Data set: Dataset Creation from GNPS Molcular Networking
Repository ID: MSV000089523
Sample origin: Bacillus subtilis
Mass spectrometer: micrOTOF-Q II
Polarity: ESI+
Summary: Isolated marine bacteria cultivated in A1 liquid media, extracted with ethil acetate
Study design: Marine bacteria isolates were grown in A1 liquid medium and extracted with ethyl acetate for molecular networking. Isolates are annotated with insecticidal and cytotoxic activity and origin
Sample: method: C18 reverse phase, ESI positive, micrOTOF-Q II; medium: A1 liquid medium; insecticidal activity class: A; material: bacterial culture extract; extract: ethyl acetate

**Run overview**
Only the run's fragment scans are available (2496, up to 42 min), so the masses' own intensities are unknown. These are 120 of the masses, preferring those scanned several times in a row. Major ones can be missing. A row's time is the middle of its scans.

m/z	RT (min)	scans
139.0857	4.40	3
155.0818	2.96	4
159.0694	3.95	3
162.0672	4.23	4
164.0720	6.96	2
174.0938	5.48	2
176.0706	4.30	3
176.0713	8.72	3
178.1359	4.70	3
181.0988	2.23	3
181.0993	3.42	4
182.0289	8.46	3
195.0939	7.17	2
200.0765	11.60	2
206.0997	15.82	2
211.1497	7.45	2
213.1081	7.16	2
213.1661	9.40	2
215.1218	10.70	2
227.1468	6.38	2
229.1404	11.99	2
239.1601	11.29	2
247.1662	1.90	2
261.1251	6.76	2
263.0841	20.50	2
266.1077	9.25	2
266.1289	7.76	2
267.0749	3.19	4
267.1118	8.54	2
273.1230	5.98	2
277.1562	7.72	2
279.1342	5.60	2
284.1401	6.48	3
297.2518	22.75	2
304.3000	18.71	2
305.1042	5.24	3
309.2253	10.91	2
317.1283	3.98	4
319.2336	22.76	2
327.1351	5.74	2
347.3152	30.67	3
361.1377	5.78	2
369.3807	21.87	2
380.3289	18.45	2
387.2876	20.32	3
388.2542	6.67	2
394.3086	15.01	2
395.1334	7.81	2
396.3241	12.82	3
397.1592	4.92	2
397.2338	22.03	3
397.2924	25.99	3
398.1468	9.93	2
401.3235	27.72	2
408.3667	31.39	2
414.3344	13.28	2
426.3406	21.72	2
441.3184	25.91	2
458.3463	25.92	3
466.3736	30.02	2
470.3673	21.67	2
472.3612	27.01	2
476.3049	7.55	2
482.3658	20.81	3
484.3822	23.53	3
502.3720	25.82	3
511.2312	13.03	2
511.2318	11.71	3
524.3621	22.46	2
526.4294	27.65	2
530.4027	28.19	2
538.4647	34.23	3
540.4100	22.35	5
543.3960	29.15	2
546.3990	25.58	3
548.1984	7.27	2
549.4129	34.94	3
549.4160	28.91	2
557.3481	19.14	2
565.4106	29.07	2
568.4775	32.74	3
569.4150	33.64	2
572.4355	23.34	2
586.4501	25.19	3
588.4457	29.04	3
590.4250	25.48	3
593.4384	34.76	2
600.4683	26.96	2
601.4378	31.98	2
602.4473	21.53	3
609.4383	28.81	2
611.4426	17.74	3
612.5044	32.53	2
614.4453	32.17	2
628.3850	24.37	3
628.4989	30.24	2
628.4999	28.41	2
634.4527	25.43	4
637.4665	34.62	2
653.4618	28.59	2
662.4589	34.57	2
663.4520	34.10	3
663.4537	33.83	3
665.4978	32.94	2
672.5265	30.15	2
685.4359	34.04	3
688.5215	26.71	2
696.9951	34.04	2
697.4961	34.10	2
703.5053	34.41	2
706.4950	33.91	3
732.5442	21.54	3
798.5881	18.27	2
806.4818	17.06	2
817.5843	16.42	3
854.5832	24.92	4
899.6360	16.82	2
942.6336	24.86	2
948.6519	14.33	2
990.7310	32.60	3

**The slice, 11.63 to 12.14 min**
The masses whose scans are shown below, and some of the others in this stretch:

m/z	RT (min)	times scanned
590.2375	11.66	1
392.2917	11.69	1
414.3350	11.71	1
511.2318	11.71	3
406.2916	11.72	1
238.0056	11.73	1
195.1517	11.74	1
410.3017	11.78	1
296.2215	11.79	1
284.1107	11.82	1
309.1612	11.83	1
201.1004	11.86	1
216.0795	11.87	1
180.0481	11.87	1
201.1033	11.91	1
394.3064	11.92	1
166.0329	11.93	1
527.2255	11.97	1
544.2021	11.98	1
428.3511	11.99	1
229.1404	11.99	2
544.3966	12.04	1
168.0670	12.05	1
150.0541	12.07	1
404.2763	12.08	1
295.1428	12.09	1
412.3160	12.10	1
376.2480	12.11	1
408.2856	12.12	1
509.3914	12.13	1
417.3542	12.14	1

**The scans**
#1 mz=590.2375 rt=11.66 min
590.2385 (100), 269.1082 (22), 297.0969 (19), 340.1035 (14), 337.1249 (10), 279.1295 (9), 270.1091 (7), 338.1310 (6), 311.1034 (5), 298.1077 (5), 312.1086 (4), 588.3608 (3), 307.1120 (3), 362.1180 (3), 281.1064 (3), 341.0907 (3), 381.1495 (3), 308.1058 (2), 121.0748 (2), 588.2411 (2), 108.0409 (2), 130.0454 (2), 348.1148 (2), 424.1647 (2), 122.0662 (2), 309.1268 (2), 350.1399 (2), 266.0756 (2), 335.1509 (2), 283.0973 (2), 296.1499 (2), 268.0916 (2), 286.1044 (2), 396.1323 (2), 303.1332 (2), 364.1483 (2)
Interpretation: Candidate ion formulas, none certain: C33H36NO9+ 0.11.

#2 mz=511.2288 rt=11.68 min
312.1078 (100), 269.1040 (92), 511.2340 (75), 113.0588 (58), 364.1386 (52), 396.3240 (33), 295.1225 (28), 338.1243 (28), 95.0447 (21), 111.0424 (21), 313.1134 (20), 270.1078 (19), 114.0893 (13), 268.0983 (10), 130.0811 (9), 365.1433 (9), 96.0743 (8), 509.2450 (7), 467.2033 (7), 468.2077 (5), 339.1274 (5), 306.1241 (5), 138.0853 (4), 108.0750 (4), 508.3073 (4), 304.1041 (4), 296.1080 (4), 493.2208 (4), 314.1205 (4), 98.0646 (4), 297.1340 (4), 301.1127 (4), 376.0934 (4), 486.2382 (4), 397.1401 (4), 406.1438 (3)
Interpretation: Ion formula probably C30H31N4O4+. A better scan would help confirm this.
Peak formulas, by exact mass: 511.2340: precursor; 467.2033: C28H27N4O3+ loss of C2H4O; 304.1041: C18H14N3O2+; 295.1225: C21H15N2+; 138.0853: C3H12N3O3+; 113.0588: C6H9O2+

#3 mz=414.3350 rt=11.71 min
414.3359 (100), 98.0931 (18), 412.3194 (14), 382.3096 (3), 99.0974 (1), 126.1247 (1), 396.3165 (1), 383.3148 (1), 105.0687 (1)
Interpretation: Ion C27H44NO2+, likely [M+H]+ of C27H43NO2; structure open.

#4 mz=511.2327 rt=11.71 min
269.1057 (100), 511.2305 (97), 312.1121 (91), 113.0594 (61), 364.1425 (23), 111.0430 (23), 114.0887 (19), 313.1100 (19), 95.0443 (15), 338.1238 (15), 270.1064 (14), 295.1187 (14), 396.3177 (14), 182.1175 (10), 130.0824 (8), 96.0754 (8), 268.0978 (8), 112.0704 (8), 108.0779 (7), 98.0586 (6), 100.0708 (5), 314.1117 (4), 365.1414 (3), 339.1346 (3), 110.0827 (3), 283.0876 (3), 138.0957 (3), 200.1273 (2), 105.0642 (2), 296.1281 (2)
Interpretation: Ion formula probably C30H31N4O4+. A better scan would help confirm this.
Peak formulas, by exact mass: 511.2305: precursor; 364.1425: C24H18N3O+; 313.1100: C19H13N4O+; 312.1121: C20H14N3O+; 269.1057: C19H13N2+; 182.1175: C10H16NO2+; 113.0594: C6H9O2+; 111.0430: C6H7O2+; 98.0586: C5H8NO+

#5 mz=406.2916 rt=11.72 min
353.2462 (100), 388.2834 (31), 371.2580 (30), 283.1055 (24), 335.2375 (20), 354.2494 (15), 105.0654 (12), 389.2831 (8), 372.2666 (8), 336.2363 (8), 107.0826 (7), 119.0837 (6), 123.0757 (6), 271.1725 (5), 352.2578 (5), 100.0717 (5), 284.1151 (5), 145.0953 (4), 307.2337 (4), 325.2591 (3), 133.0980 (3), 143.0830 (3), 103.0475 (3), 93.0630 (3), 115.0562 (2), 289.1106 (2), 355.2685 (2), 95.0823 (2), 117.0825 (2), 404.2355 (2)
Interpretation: Composition C24H40NO4+; not identified further. Likely class: Steroids and steroid derivatives.
Possible structures (probability): CC(CCC(N)=O)C1CCC2C3C(O)CC4CC(O)CCC4(C)C3CC(=O)C12C as [M+H]+ 18%; CC(CCC(=O)O)C1CCC2C3C(O)CC4CC(N)CCC4(C)C3CC(=O)C12C as [M+H]+ 11%; 3,12-Diketocholanic acid, CC(CCC(=O)O)C1CCC2C3CCC4CC(=O)CCC4(C)C3CC(=O)C12C as [M+NH4]+ 4%; not listed 67%
Peak formulas, by exact mass: 388.2834: C24H38NO3+ loss of H2O; 371.2580: C24H35O3+ loss of H2O + NH3; 353.2462: C24H33O2+ loss of 2 H2O + NH3; 335.2375: C24H31O+; 119.0837: C9H11+

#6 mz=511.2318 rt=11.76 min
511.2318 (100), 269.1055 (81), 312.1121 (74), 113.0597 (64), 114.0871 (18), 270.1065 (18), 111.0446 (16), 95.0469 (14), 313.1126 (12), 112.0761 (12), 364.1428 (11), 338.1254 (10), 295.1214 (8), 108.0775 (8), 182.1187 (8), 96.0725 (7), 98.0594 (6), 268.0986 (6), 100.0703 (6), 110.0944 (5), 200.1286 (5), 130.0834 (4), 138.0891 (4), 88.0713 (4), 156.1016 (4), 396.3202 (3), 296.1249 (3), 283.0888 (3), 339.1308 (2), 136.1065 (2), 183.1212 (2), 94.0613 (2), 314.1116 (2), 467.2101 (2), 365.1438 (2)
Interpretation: Ion formula probably C30H31N4O4+. A better scan would help confirm this.
Peak formulas, by exact mass: 511.2318: precursor; 364.1428: C24H18N3O+; 338.1254: C22H16N3O+; 312.1121: C20H14N3O+; 295.1214: C21H15N2+; 269.1055: C19H13N2+; 200.1286: C10H18NO3+; 182.1187: C10H16NO2+; 156.1016: C8H14NO2+; 113.0597: C6H9O2+; 112.0761: C6H10NO+; 111.0446: C6H7O2+; 110.0944: C7H12N+; 98.0594: C5H8NO+

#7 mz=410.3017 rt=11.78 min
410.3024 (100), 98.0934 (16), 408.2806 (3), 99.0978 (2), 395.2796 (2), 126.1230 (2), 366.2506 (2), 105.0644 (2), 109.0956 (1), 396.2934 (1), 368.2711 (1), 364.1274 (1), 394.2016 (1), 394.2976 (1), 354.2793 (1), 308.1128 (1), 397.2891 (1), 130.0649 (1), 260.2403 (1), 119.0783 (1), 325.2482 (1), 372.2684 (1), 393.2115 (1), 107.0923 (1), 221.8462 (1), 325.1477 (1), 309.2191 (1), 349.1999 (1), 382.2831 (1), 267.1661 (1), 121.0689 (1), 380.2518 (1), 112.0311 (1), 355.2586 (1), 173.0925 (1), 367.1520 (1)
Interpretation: Ion formula probably C27H40NO2+. A better scan would help confirm this.

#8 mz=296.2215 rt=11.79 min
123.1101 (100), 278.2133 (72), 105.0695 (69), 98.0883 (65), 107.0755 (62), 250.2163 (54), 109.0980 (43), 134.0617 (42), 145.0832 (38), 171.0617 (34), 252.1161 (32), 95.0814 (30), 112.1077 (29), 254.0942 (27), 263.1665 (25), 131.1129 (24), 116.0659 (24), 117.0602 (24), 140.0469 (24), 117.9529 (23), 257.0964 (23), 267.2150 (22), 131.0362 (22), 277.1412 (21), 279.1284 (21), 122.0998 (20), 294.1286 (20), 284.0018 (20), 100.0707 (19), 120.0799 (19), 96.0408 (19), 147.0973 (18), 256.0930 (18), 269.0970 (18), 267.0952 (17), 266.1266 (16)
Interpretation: Losses from the precursor: CH2O2 to 250.2163.

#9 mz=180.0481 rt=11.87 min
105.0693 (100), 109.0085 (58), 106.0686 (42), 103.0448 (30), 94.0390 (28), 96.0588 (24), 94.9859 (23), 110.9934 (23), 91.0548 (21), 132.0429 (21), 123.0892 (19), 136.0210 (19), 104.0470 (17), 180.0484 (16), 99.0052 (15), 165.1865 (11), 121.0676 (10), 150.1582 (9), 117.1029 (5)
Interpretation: Losses from the precursor: CH4S to 132.0429.

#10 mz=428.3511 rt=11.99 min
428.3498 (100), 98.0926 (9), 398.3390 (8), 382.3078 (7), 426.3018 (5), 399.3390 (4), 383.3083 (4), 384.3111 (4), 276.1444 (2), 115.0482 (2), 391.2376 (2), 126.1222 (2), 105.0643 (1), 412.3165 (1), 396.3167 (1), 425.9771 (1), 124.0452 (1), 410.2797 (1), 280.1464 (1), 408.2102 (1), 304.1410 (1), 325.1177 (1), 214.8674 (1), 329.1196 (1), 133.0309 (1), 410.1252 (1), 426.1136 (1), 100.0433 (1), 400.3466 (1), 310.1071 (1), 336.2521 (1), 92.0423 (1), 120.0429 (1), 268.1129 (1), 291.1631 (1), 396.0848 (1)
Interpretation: Losses from the precursor: CH2O to 398.3390, C2H6O to 382.3078. Low-mass fragments fit 115.0482 C4H7N2O2+.

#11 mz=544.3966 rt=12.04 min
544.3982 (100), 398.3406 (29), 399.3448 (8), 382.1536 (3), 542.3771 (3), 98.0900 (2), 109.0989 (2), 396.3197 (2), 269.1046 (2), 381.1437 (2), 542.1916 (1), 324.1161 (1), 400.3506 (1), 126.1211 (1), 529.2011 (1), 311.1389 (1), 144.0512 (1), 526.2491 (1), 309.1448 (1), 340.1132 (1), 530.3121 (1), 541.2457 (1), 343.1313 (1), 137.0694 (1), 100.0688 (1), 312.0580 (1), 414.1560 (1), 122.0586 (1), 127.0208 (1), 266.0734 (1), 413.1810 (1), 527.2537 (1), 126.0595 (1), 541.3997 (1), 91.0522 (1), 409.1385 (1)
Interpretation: Losses from the precursor: C6H10O4 to 398.3406. Candidate ion formulas, none certain: C33H54NO5+ 0.09.

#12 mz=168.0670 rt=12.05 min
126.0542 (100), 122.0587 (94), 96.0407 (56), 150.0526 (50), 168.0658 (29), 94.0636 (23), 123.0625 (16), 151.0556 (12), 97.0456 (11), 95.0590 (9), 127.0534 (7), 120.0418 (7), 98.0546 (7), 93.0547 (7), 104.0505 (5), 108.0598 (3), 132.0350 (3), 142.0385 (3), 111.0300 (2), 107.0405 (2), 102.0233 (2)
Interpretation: Ion formula probably C8H10NO3+.
Peak formulas, by exact mass: 168.0658: precursor; 150.0526: C8H8NO2+ loss of H2O; 126.0542: C6H8NO2+ loss of C2H2O; 122.0587: C7H8NO+ loss of CH2O2; 104.0505: C7H6N+ loss of CH2O2 + H2O; 94.0636: C6H8N+ loss of C2H2O3

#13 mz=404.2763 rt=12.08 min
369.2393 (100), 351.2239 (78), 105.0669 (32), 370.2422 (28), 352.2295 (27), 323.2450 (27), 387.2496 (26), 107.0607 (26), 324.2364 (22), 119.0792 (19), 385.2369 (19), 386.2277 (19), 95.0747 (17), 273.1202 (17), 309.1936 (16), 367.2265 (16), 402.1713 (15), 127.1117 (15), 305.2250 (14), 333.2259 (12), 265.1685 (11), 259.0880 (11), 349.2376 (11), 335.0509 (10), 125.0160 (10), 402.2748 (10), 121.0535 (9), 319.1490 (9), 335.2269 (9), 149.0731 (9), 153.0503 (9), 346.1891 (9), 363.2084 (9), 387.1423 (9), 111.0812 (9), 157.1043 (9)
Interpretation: Ion formula probably C24H38NO4+. Much of the strong signal is not assigned to this ion.

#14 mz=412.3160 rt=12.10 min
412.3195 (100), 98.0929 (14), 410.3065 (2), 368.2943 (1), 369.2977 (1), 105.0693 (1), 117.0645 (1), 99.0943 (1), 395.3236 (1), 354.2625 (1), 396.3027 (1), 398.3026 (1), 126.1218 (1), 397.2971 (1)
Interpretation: Composition C27H42NO2+; not identified further.

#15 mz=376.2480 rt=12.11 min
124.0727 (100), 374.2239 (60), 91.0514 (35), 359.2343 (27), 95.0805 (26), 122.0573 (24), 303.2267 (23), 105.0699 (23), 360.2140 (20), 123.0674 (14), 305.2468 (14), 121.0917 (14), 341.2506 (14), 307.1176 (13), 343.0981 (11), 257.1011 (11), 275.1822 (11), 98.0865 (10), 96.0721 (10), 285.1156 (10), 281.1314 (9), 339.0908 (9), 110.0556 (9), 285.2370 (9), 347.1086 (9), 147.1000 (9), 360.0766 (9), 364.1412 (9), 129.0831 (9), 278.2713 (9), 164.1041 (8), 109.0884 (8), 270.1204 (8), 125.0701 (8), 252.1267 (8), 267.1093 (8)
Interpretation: Ion formula probably C22H34NO4+.

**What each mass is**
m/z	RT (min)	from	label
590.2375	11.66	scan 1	unlabelled
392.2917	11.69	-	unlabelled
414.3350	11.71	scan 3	probably C27H43NO2 [M+H]+
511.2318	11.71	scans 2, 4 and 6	tentatively C30H31N4O4+
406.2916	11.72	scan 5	C24H40NO4+
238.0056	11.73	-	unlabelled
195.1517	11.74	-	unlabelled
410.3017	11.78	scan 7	tentatively C27H40NO2+
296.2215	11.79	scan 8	unlabelled
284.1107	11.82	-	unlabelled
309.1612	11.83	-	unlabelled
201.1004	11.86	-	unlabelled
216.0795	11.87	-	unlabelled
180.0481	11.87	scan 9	unlabelled
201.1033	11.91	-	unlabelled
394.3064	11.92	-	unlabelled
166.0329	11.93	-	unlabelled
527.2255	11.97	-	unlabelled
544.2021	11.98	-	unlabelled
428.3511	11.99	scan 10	unlabelled
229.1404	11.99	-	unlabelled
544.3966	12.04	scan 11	unlabelled
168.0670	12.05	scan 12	tentatively C8H10NO3+
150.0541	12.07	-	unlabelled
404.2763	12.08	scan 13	tentatively C24H38NO4+ (the spectrum may be mixed)
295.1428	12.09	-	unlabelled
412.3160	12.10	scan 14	probably C27H42NO2+
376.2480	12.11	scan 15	tentatively C22H34NO4+
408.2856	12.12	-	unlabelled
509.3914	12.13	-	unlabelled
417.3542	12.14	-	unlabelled